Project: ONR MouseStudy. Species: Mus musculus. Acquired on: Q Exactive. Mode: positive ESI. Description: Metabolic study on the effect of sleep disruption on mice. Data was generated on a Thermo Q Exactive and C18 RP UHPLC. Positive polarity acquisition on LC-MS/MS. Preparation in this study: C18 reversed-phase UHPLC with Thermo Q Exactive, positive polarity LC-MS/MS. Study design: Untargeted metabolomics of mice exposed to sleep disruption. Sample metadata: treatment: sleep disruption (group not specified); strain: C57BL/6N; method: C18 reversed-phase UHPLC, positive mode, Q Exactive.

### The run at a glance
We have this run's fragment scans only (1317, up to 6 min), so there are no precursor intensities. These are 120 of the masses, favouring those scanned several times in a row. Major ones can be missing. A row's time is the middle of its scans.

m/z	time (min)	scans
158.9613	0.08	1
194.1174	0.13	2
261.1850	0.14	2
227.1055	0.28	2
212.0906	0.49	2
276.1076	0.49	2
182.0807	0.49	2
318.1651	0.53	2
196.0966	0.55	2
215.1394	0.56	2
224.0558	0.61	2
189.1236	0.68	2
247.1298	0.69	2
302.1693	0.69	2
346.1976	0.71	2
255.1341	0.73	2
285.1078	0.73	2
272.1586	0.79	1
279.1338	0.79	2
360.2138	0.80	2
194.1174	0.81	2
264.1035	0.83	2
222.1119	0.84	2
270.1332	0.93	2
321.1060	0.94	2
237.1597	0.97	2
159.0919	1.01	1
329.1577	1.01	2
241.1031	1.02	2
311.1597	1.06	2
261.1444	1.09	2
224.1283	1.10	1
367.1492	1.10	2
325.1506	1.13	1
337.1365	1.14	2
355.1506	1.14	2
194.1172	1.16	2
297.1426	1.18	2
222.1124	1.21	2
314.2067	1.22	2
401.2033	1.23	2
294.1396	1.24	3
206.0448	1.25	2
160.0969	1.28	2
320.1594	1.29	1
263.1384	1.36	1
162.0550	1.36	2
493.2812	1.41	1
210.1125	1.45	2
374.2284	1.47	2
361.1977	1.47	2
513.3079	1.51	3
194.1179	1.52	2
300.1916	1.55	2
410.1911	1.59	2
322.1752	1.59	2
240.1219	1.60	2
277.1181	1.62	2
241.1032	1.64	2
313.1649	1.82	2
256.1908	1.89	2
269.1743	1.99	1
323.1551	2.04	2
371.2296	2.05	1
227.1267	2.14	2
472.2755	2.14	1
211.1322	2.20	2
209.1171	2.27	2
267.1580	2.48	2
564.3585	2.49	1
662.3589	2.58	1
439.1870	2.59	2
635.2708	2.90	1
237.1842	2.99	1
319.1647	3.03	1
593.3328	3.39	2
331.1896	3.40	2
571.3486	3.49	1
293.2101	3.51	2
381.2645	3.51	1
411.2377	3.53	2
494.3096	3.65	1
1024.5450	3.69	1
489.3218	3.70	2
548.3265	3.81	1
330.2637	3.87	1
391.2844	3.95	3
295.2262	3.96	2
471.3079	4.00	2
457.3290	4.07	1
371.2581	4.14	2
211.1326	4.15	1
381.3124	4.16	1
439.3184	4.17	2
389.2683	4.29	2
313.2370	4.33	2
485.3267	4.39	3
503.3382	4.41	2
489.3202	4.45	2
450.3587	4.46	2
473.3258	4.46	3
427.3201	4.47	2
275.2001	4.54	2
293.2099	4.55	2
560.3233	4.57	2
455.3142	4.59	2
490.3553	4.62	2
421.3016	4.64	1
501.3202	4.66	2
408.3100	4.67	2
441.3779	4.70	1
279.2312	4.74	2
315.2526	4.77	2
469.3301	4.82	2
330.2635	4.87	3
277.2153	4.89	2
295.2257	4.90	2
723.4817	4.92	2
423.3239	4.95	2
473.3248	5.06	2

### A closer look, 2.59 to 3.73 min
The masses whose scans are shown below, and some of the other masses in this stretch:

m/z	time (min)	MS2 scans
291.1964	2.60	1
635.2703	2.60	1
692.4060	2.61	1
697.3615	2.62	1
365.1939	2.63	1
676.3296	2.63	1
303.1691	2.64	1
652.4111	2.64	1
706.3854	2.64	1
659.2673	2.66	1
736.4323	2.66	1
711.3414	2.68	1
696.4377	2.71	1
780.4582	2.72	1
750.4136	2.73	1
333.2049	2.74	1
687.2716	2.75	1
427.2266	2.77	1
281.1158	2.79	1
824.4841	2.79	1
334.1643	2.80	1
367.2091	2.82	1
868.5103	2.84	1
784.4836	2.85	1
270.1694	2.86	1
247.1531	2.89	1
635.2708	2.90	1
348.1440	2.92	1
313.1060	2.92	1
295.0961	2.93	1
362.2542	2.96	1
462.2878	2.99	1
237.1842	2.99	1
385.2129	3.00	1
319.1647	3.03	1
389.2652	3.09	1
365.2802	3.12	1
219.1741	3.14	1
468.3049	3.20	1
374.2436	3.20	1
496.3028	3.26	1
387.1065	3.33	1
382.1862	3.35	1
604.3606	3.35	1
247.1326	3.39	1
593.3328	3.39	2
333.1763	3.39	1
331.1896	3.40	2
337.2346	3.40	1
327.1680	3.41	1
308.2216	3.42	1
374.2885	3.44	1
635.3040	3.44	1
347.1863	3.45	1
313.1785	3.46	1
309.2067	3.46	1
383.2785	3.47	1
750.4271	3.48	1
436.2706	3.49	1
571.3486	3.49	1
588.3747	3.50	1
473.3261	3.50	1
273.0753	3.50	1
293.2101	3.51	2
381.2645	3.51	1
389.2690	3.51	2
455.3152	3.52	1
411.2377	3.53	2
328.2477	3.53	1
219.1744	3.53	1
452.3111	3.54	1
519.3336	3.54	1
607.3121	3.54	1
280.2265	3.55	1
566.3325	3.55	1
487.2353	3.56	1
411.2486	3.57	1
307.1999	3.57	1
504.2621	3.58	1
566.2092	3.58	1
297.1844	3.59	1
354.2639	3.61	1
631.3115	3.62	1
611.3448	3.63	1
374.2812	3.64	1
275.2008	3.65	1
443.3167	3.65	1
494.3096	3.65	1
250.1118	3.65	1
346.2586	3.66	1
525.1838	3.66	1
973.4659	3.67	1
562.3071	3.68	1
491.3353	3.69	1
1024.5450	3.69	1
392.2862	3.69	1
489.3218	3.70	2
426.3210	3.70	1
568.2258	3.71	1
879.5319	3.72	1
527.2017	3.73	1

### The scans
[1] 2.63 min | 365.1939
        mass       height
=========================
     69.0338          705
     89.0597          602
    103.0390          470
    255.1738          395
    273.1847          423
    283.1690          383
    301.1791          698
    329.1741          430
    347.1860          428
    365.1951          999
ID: Neutral losses: 2 H2O to 329.1741, CH2O2 + H2O to 301.1791. Low-mass fragments fit 103.0390 C4H7O3+, 89.0597 C4H9O2+, 69.0338 C4H5O+. Possible markers: 89.0597 (polyethylene glycol unit).

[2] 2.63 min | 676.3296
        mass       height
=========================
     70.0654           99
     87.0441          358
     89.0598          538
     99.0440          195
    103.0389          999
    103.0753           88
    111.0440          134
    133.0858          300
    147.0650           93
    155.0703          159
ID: Low-mass fragments fit 155.0703 C8H11O3+, 103.0389 C4H7O3+, 89.0598 C4H9O2+, 87.0441 C4H7O2+, 70.0654 C4H8N+. Possible markers: 89.0598 (polyethylene glycol unit). Formula candidates: C28H55NO15P+, score 0.23.

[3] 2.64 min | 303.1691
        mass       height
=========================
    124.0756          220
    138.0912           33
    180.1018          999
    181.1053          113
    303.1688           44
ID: Tentative composition C17H23N2O3+. (p = 0.53).
Annotated peaks:
  124.0756 C7H10NO+
  180.1018 C10H14NO2+
  303.1688 C17H23N2O3+ precursor

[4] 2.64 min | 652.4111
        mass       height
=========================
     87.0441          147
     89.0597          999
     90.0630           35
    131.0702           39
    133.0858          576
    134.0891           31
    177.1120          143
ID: Level 3: C28H58O15 | [M+NH4]+ | HO-PEG14-OH or isomer | OCCOCCOCCOCCOCCOCCOCCOCCOCCOCCOCCOCCOCCOCCO.
Annotated peaks:
  87.0441 C4H7O2+
  89.0597 C4H9O2+
  131.0702 C6H11O3+
  133.0858 C6H13O3+
  177.1120 C8H17O4+

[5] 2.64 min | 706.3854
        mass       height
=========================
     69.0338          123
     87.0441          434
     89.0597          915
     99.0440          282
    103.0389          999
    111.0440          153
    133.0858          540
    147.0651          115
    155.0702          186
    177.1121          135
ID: Ion C30H60NO17+, likely [M+NH4]+ of C30H56O17; structure open. (p = 0.92).
Annotated peaks:
  69.0338 C4H5O+
  87.0441 C4H7O2+
  89.0597 C4H9O2+
  99.0440 C5H7O2+
  103.0389 C4H7O3+
  111.0440 C6H7O2+
  133.0858 C6H13O3+
  147.0651 C6H11O4+
  155.0702 C8H11O3+
  177.1121 C8H17O4+

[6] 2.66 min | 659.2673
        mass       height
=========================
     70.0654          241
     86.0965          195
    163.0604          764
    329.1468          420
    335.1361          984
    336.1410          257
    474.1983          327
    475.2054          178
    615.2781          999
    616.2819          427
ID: Neutral losses: CO2 to 615.2781. Low-mass fragments fit 86.0965 C5H12N+, 70.0654 C4H8N+. Possible markers: 86.0965 (leucine or isoleucine immonium), 70.0654 (proline immonium).

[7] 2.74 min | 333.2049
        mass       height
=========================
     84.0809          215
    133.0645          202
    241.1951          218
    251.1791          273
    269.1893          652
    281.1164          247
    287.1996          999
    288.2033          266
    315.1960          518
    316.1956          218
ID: Formula only (level 4): ion C20H29O4+; adduct uncertain.
Annotated peaks:
  133.0645 C9H9O+
  241.1951 C18H25+ loss of C2H4O4
  251.1791 C19H23+
  269.1893 C19H25O+ loss of CH2O2 + H2O
  287.1996 C19H27O2+ loss of CH2O2
  315.1960 C20H27O3+ loss of H2O

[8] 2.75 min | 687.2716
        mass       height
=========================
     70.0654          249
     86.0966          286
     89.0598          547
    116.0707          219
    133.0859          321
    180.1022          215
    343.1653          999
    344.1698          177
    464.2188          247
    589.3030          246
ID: Ion C30H47N4O10S2+; neutral C30H46N4O10S2, RDBE 10; structure open.
Annotated peaks:
  70.0654 C4H8N+
  86.0966 C5H12N+
  89.0598 C4H9O2+
  116.0707 C5H10NO2+
  133.0859 C6H13O3+
  180.1022 C10H14NO2+

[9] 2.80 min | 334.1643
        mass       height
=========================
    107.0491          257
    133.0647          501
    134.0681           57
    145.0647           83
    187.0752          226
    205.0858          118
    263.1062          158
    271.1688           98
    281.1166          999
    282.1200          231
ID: Ion C18H24NO5+, likely [M+NH4]+ of C18H20O5; structure open. (p = 0.96).
Annotated peaks:
  107.0491 C7H7O+
  133.0647 C9H9O+
  145.0647 C10H9O+
  187.0752 C12H11O2+
  205.0858 C12H13O3+
  263.1062 C18H15O2+
  281.1166 C18H17O3+ loss of 2 H2O + NH3

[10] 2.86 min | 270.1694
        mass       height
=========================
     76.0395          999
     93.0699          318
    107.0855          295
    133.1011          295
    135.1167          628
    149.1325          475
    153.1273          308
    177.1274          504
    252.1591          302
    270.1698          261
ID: Ion C14H24NO4+, likely [M+H]+ of C14H23NO4; structure open. (p = 0.71). Class: Carboxylic acids and derivatives.
Annotated peaks:
  76.0395 C2H6NO2+
  93.0699 C7H9+
  107.0855 C8H11+
  133.1011 C10H13+
  135.1167 C10H15+
  149.1325 C11H17+
  153.1273 C10H17O+
  177.1274 C12H17O+ loss of C2H7NO3
  252.1591 C14H22NO3+ loss of H2O
  270.1698 C14H24NO4+ precursor
Chance of each structure for C14H23NO4 [M+H]+:
  CCCCCC1C(=O)CCC1CC(=O)NCC(=O)O (in silico) 0.12
  something else 0.88

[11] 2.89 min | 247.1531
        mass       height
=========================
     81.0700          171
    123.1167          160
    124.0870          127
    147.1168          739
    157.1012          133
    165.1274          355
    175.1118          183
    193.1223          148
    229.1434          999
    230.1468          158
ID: Ion C12H23O5+, likely [M+H]+ of C12H22O5; structure open. (p = 0.99).
Annotated peaks:
  81.0700 C6H9+
  123.1167 C9H15+
  147.1168 C11H15+
  157.1012 C12H13+
  165.1274 C11H17O+
  175.1118 C12H15O+
  193.1223 C12H17O2+ loss of 3 H2O
  229.1434 C12H21O4+ loss of H2O

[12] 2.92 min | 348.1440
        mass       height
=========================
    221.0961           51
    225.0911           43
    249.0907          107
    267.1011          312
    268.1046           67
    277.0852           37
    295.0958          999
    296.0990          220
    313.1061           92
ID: The ion is C18H22NO6+. (p = 0.99).
Annotated peaks:
  221.0961 C16H13O+
  225.0911 C15H13O2+
  249.0907 C17H13O2+
  267.1011 C17H15O3+
  295.0958 C18H15O4+ loss of 2 H2O + NH3
  313.1061 C18H17O5+ loss of H2O + NH3

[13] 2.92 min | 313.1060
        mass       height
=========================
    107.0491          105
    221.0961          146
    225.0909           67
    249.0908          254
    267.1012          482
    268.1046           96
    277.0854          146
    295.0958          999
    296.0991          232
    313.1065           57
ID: Ion C18H17O5+, likely [M+H]+ of C18H16O5; structure open. (p = 0.88).
Annotated peaks:
  107.0491 C7H7O+
  221.0961 C16H13O+ loss of C2H4O4
  225.0909 C15H13O2+ loss of C3H4O3
  249.0908 C17H13O2+ loss of CH2O2 + H2O
  267.1012 C17H15O3+ loss of CH2O2
  277.0854 C18H13O3+ loss of 2 H2O
  295.0958 C18H15O4+ loss of H2O
  313.1065 C18H17O5+ precursor

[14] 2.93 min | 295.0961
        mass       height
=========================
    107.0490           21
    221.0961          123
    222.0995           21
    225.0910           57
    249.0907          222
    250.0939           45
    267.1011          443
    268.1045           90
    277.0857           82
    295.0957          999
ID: Appears at about the same time as scan 13, and together they fit one molecule, C18H16O5, as [M+H]+ there and [M+H-H2O]+ here. So this ion is probably C18H15O4+.
Annotated peaks:
  107.0490 C7H7O+
  221.0961 C16H13O+ loss of C2H2O3
  225.0910 C15H13O2+ loss of C3H2O2
  249.0907 C17H13O2+ loss of CH2O2
  267.1011 C17H15O3+ loss of CO
  277.0857 C18H13O3+ loss of H2O
  295.0957 C18H15O4+ precursor

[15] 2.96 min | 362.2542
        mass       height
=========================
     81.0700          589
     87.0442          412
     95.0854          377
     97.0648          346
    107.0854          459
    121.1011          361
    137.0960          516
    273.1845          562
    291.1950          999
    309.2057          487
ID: The ion is C18H36NO6+. (p = 1.00).
Annotated peaks:
  81.0700 C6H9+
  87.0442 C4H7O2+
  95.0854 C7H11+
  97.0648 C6H9O+
  107.0854 C8H11+
  121.1011 C9H13+
  137.0960 C9H13O+
  273.1845 C18H25O2+
  291.1950 C18H27O3+
  309.2057 C18H29O4+ loss of 2 H2O + NH3

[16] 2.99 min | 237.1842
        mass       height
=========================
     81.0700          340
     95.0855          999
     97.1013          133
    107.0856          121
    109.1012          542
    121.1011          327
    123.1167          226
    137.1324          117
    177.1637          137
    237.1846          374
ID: Ion C15H25O2+, likely [M+H]+ of C15H24O2; structure open. (p = 0.87).
Annotated peaks:
  81.0700 C6H9+
  95.0855 C7H11+
  97.1013 C7H13+
  107.0856 C8H11+
  109.1012 C8H13+
  121.1011 C9H13+
  123.1167 C9H15+
  137.1324 C10H17+
  177.1637 C13H21+ loss of C2H4O2
  237.1846 C15H25O2+ precursor

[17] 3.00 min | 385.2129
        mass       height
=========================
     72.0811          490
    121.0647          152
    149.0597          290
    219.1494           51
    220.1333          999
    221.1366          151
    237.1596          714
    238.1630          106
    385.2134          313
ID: The ion is C22H29N2O4+. (p = 0.98).
Annotated peaks:
  72.0811 C4H10N+
  121.0647 C8H9O+
  149.0597 C9H9O2+
  219.1494 C13H19N2O+
  220.1333 C13H18NO2+
  237.1596 C13H21N2O2+
  385.2134 C22H29N2O4+ precursor

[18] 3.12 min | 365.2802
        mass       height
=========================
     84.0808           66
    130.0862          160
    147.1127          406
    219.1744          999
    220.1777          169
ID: Ion C21H37N2O3+, likely [M+H]+ of C21H36N2O3; structure open. (p = 0.99). Class: Carboxylic acids and derivatives.
Annotated peaks:
  84.0808 C5H10N+
  130.0862 C6H12NO2+
  147.1127 C6H15N2O2+
  219.1744 C15H23O+
Chance of each structure for C21H36N2O3 [M+H]+:
  CC(C)(C)c1cc(CNCCCCC(N)C(=O)O)cc(C(C)(C)C)c1O (in silico) 0.20
  something else 0.80

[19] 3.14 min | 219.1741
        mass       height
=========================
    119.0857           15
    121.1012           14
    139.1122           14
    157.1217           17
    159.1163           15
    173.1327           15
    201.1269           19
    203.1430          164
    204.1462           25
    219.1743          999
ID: The ion is C15H23O+. (p = 1.00).
Annotated peaks:
  119.0857 C9H11+
  121.1012 C9H13+ loss of C6H10O
  139.1122 C9H15O+ loss of C6H8
  159.1163 C12H15+ loss of C3H8O
  173.1327 C13H17+ loss of C2H6O
  203.1430 C14H19O+ loss of CH4
  219.1743 C15H23O+ precursor

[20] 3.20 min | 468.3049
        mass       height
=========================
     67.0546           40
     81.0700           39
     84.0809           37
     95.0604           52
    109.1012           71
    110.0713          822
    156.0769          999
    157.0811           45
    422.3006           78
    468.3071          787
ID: Ion C24H42N3O6+, likely [M+H]+ of C24H41N3O6; structure open. (p = 0.93). Class: Carboxylic acids and derivatives.
Annotated peaks:
  67.0546 C5H7+
  95.0604 C5H7N2+
  109.1012 C8H13+
  110.0713 C5H8N3+
  156.0769 C6H10N3O2+
  422.3006 C23H40N3O4+ loss of CH2O2
  468.3071 C24H42N3O6+ precursor

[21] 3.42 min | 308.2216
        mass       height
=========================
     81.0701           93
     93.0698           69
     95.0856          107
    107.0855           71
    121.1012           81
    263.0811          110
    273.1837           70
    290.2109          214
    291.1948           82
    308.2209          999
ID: The ion is C18H30NO3+. (p = 0.99).
Annotated peaks:
  81.0701 C6H9+
  93.0698 C7H9+
  95.0856 C7H11+
  107.0855 C8H11+
  121.1012 C9H13+
  273.1837 C18H25O2+ loss of H2O + NH3
  290.2109 C18H28NO2+ loss of H2O
  291.1948 C18H27O3+ loss of NH3
  308.2209 C18H30NO3+ precursor

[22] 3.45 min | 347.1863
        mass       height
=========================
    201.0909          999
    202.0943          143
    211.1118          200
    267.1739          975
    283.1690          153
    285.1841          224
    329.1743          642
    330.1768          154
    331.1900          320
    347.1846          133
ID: The ion is C20H27O5+. (p = 1.00).
Annotated peaks:
  201.0909 C13H13O2+
  211.1118 C15H15O+
  267.1739 C19H23O+ loss of CH4O4
  283.1690 C19H23O2+ loss of CH2O2 + H2O
  285.1841 C19H25O2+ loss of CH2O3
  329.1743 C20H25O4+ loss of H2O
  347.1846 C20H27O5+ precursor

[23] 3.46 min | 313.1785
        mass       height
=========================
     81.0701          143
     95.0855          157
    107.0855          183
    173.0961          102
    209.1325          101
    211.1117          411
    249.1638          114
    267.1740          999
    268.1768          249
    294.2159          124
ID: The ion is C20H25O3+. (p = 1.00).
Annotated peaks:
  81.0701 C6H9+
  95.0855 C7H11+
  107.0855 C8H11+
  173.0961 C12H13O+
  209.1325 C16H17+
  211.1117 C15H15O+
  249.1638 C19H21+ loss of CH2O2 + H2O
  267.1740 C19H23O+ loss of CH2O2

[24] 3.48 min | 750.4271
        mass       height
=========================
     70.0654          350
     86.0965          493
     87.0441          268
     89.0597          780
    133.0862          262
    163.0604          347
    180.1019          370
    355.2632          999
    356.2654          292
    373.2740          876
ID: The ion is C36H64NO15+. (p = 0.98). Class: Steroids and steroid derivatives.
Annotated peaks:
  87.0441 C4H7O2+
  89.0597 C4H9O2+
  133.0862 C6H13O3+
  163.0604 C6H11O5+
  180.1019 C10H14NO2+
  355.2632 C24H35O2+
  373.2740 C24H37O3+

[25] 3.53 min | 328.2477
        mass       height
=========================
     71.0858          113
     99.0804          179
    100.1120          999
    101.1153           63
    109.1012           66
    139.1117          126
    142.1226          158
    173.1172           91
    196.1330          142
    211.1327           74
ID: The ion is C18H34NO4+. (p = 0.98).
Annotated peaks:
  71.0858 C5H11+
  99.0804 C6H11O+
  100.1120 C6H14N+
  109.1012 C8H13+
  139.1117 C9H15O+
  142.1226 C8H16NO+
  173.1172 C9H17O3+
  196.1330 C11H18NO2+
  211.1327 C12H19O3+

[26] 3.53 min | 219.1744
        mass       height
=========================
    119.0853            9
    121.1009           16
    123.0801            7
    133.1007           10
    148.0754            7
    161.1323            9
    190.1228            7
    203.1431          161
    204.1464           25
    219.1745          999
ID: Ion C15H23O+, likely [M+H]+ of C15H22O; structure open. (p = 0.92).
Annotated peaks:
  119.0853 C9H11+
  121.1009 C9H13+ loss of C6H10O
  123.0801 C8H11O+ loss of C7H12
  133.1007 C10H13+ loss of C5H10O
  161.1323 C12H17+ loss of C3H6O
  203.1431 C14H19O+ loss of CH4
  219.1745 C15H23O+ precursor
Chance of each structure for C15H22O [M+H]+:
  3,5-Di-tert-butylbenzaldehyde, CC(C)(C)c1cc(C=O)cc(C(C)(C)C)c1 0.27
  something else 0.73

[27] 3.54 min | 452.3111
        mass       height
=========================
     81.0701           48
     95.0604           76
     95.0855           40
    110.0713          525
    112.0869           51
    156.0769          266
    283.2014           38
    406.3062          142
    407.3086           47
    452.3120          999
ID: Ion C24H42N3O5+, likely [M+H]+ of C24H41N3O5; structure open. (p = 0.87). Class: Carboxylic acids and derivatives.
Annotated peaks:
  81.0701 C6H9+
  95.0604 C5H7N2+
  95.0855 C7H11+
  110.0713 C5H8N3+
  112.0869 C5H10N3+
  156.0769 C6H10N3O2+
  283.2014 C15H27N2O3+
  406.3062 C23H40N3O3+ loss of CH2O2
  452.3120 C24H42N3O5+ precursor
Chance of each structure for C24H41N3O5 [M+H]+:
  O=C(O)CCCCCCCCCCCCCCCCC(=O)NC(Cc1cnc[nH]1)C(=O)O (in silico) 0.09
  O=C(CCCCCCCC1OC1CCCCCCCCO)NC(Cc1cnc[nH]1)C(=O)O (in silico) 0.05
  something else 0.86

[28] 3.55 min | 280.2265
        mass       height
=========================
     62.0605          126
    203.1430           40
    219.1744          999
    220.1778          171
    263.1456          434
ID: Ion C17H30NO2+, likely [M+H]+ of C17H29NO2; structure open. (p = 0.95). Class: Benzene and substituted derivatives.
Annotated peaks:
  62.0605 C2H8NO+
  219.1744 C15H23O+ loss of C2H7NO
Chance of each structure for C17H29NO2 [M+H]+:
  2,6-ditert-butyl-4-[(2-hydroxyethylamino)methyl]phenol, CC(C)(C)c1cc(CNCCO)cc(C(C)(C)C)c1O 0.35
  something else 0.65

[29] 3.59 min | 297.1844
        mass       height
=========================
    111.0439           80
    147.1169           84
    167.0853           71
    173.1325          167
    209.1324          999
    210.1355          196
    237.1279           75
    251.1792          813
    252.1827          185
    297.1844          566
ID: The ion is C20H25O2+. (p = 1.00).
Annotated peaks:
  111.0439 C6H7O2+
  147.1169 C11H15+
  167.0853 C13H11+
  173.1325 C13H17+
  209.1324 C16H17+ loss of C4H8O2
  237.1279 C17H17O+ loss of C3H8O
  251.1792 C19H23+ loss of CH2O2
  297.1844 C20H25O2+ precursor

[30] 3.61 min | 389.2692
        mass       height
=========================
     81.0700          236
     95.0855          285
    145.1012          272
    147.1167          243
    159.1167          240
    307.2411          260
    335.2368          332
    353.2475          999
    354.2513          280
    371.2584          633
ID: The ion is C24H37O4+. (p = 1.00). Class: Steroids and steroid derivatives.
Annotated peaks:
  81.0700 C6H9+
  95.0855 C7H11+
  145.1012 C11H13+
  147.1167 C11H15+
  159.1167 C12H15+
  307.2411 C23H31+
  335.2368 C24H31O+ loss of 3 H2O
  353.2475 C24H33O2+ loss of 2 H2O
  371.2584 C24H35O3+ loss of H2O

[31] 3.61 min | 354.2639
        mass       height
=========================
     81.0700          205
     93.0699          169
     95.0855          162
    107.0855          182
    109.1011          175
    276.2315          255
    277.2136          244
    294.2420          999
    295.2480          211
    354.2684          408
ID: The ion is C20H36NO4+. (p = 1.00).
Annotated peaks:
  81.0700 C6H9+
  93.0699 C7H9+
  95.0855 C7H11+
  107.0855 C8H11+
  109.1011 C8H13+
  276.2315 C18H30NO+ loss of C2H6O3
  294.2420 C18H32NO2+ loss of C2H4O2

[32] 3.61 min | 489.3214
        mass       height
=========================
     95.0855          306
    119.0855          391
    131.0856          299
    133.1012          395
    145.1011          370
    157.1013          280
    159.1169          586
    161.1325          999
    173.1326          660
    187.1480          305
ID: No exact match. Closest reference: Bridgesigenin A, CC1(CO)CC2C3=CCC4C5(C)CCC(O)C(C)(C)C5CCC4(C)C3(C)C3CC2(CC1O)C(=O)O3 ([M+H]+ 487.3418), shifted by +1.9793 (+O -CH2). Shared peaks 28, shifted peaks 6. That gives C29H44O6 ([M+H]+). Treat the relationship as a lead only.
Annotated peaks:
  119.0855 C9H11+
  131.0856 C10H11+
  133.1012 C10H13+
  145.1011 C11H13+
  157.1013 C12H13+
  159.1169 C12H15+
  161.1325 C12H17+
  173.1326 C13H17+
  187.1480 C14H19+

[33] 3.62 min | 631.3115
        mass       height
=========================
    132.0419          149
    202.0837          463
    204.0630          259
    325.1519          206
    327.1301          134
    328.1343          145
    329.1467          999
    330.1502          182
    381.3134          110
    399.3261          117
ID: Tentative composition C33H44N4NaO7+. (p = 0.51).
Annotated peaks:
  132.0419 C6H7NNaO+
  202.0837 C10H13NNaO2+
  204.0630 C9H11NNaO3+
  328.1343 C22H18NO2+
Chance of each structure for C33H44N4O7 [M+Na]+:
  CCC1=C(C)C(Cc2[nH]c(Cc3[nH]c(CC4NC(=O)C(C)=C4CCO)c(C)c3CCC(=O)O)c(CCC(=O)O)c2C)NC1=O 0.25
  something else 0.75

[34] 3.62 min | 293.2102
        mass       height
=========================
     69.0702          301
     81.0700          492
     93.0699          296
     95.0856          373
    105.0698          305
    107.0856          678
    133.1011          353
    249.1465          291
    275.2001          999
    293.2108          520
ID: The ion is C18H29O3+. (p = 1.00). Class: Fatty Acyls.
Annotated peaks:
  69.0702 C5H9+
  81.0700 C6H9+
  93.0699 C7H9+
  95.0856 C7H11+
  105.0698 C8H9+
  107.0856 C8H11+
  133.1011 C10H13+
  275.2001 C18H27O2+ loss of H2O
  293.2108 C18H29O3+ precursor

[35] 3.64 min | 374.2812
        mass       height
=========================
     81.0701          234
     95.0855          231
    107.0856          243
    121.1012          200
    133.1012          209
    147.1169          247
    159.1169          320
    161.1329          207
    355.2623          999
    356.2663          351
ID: Low-mass fragments fit 161.1329 C12H17+, 159.1169 C12H15+, 147.1169 C11H15+, 133.1012 C10H13+, 121.1012 C9H13+, 107.0856 C8H11+, 95.0855 C7H11+, 81.0701 C6H9+.

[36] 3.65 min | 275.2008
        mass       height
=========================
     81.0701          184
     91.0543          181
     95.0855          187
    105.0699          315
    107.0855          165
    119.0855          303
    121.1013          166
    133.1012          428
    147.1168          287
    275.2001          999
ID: The ion is C18H27O2+. (p = 1.00). Class: Fatty Acyls.
Annotated peaks:
  81.0701 C6H9+
  91.0543 C7H7+
  95.0855 C7H11+
  105.0699 C8H9+
  107.0855 C8H11+
  119.0855 C9H11+
  121.1013 C9H13+
  133.1012 C10H13+
  147.1168 C11H15+
  275.2001 C18H27O2+ precursor

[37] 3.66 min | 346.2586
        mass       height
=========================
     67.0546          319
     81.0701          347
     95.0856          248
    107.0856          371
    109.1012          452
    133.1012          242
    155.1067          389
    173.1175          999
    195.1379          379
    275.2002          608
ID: Ion C18H36NO5+, likely [M+NH4]+ of C18H32O5; structure open. (p = 0.99). Class: Fatty Acyls.
Annotated peaks:
  67.0546 C5H7+
  81.0701 C6H9+
  95.0856 C7H11+
  107.0856 C8H11+
  109.1012 C8H13+
  133.1012 C10H13+
  155.1067 C9H15O2+
  173.1175 C9H17O3+
  275.2002 C18H27O2+

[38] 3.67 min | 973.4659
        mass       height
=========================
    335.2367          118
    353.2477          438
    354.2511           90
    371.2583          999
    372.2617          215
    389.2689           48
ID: The ion is C48H77O16S2+. (p = 0.97). Class: Steroids and steroid derivatives. This ion alone may not settle the call.
Annotated peaks:
  335.2367 C24H31O+
  353.2477 C24H33O2+
  371.2583 C24H35O3+
  389.2689 C24H37O4+

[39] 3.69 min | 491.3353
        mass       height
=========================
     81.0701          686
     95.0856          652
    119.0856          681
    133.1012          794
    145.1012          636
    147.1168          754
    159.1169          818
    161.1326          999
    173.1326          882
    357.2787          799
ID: The ion is C29H47O6+. (p = 0.99).
Annotated peaks:
  81.0701 C6H9+
  95.0856 C7H11+
  119.0856 C9H11+
  133.1012 C10H13+
  145.1012 C11H13+
  147.1168 C11H15+
  159.1169 C12H15+
  161.1326 C12H17+
  173.1326 C13H17+
  357.2787 C24H37O2+

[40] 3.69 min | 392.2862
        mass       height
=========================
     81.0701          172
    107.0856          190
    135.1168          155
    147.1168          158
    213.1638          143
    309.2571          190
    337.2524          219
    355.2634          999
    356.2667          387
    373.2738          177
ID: Low-mass fragments fit 147.1168 C11H15+, 135.1168 C10H15+, 107.0856 C8H11+, 81.0701 C6H9+.

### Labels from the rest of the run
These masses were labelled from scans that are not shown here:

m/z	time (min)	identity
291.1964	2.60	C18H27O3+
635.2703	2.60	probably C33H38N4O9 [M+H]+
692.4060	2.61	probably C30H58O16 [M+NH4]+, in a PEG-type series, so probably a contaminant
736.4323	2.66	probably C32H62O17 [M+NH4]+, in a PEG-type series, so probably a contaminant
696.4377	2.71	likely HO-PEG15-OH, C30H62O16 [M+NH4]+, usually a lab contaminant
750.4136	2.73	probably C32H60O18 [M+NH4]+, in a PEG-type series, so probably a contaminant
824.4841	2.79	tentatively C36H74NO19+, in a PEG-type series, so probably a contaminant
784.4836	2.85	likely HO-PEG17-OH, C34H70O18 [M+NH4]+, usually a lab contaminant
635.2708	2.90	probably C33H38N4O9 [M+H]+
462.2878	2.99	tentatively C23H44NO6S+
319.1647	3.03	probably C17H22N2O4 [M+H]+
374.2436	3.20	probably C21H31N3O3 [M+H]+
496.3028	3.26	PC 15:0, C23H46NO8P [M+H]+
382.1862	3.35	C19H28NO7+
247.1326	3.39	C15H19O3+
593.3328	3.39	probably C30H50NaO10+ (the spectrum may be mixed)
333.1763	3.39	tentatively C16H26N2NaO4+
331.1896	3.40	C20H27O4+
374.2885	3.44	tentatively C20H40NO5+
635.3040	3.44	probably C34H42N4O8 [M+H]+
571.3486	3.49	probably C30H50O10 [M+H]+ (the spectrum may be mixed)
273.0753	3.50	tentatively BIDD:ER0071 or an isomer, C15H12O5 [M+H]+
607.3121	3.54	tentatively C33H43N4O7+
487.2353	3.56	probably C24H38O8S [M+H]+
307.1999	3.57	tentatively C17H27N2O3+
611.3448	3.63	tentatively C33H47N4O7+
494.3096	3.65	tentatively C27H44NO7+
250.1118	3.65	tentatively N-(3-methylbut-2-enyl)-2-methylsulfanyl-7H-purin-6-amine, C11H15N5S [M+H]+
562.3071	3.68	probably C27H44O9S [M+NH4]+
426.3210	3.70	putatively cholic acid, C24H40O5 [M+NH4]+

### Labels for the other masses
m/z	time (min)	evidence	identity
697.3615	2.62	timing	probably [M+Na]+ of the molecule that gives 692.4060 (C30H58O16), in a PEG-type series, so probably a contaminant
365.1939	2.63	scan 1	unlabelled
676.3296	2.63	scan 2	unlabelled
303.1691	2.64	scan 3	tentatively C17H23N2O3+
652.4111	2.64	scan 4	tentatively HO-PEG14-OH or an isomer, C28H58O15 [M+NH4]+, usually a lab contaminant
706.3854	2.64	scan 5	probably C30H56O17 [M+NH4]+, in a PEG-type series, so probably a contaminant
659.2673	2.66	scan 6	unlabelled
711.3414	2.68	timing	probably [M+Na]+ of the molecule that gives 706.3854 (C30H56O17), in a PEG-type series, so probably a contaminant
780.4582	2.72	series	probably an ethoxylated polymer, one of a series 44.026 Da apart in neutral mass
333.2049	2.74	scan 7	C20H29O4+
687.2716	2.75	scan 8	C30H47N4O10S2+
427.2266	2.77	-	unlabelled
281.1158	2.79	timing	probably [M+H-2H2O]+ of the molecule that gives 334.1643 (C18H20O5)
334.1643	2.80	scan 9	probably C18H20O5 [M+NH4]+
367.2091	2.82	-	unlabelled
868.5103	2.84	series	probably an ethoxylated polymer, one of a series 44.026 Da apart in neutral mass
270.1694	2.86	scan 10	probably C14H23NO4 [M+H]+
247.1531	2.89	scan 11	probably C12H22O5 [M+H]+
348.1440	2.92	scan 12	C18H22NO6+
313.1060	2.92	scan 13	probably C18H16O5 [M+H]+
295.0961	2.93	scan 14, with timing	probably [M+H-H2O]+ of the molecule that gives 313.1060 (C18H16O5)
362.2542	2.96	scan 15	C18H36NO6+
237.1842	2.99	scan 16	probably C15H24O2 [M+H]+
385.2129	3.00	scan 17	C22H29N2O4+
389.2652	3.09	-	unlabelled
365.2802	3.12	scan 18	probably C21H36N2O3 [M+H]+
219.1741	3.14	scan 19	C15H23O+
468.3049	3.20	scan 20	probably C24H41N3O6 [M+H]+
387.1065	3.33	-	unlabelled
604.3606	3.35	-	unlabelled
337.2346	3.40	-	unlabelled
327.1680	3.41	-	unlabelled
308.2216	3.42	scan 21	C18H30NO3+
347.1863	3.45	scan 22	C20H27O5+
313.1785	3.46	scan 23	C20H25O3+
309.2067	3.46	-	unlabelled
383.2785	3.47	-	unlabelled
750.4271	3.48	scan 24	C36H64NO15+
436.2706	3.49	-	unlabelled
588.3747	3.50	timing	probably [M+NH4]+ of the molecule that gives 571.3486 (C30H50O10)
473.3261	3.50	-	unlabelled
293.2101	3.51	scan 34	C18H29O3+
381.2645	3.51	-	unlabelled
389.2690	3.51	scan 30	C24H37O4+
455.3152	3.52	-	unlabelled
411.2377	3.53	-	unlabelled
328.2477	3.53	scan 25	C18H34NO4+
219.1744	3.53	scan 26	probably C15H22O [M+H]+
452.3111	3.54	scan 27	probably C24H41N3O5 [M+H]+
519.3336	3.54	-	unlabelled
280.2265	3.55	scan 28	probably C17H29NO2 [M+H]+
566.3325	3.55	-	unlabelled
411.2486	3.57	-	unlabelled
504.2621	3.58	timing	probably [M+NH4]+ of the molecule that gives 487.2353 (C24H38O8S)
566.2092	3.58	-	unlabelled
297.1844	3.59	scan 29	C20H25O2+
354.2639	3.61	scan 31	C20H36NO4+
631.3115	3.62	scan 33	tentatively C33H44N4NaO7+
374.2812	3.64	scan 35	unlabelled
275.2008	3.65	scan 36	C18H27O2+
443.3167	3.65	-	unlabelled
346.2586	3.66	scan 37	probably C18H32O5 [M+NH4]+
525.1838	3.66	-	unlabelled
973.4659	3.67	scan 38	probably C48H77O16S2+
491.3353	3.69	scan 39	C29H47O6+
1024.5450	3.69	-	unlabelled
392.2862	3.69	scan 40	unlabelled
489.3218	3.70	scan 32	probably C29H44O6 [M+H]+
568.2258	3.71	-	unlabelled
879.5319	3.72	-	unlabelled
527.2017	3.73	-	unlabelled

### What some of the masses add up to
- At 2.61 min, 2 masses probably come from one molecule, C30H58O16, in a PEG-type series, so probably a contaminant: 692.4060 [M+NH4]+ and 697.3615 [M+Na]+.
- At 2.64 min, 2 masses probably come from one molecule, C30H56O17, in a PEG-type series, so probably a contaminant: 706.3854 [M+NH4]+ and 711.3414 [M+Na]+.
- At 2.80 min, 2 masses probably come from one molecule, C18H20O5: 334.1643 [M+NH4]+ and 281.1158 [M+H-2H2O]+.
- At 2.92 min, 2 masses probably come from one molecule, C18H16O5: 313.1060 [M+H]+ and 295.0961 [M+H-H2O]+.
- At 3.49 min, 2 masses probably come from one molecule, C30H50O10: 571.3486 [M+H]+ and 588.3747 [M+NH4]+.
- At 3.56 min, 2 masses probably come from one molecule, C24H38O8S: 487.2353 [M+H]+ and 504.2621 [M+NH4]+.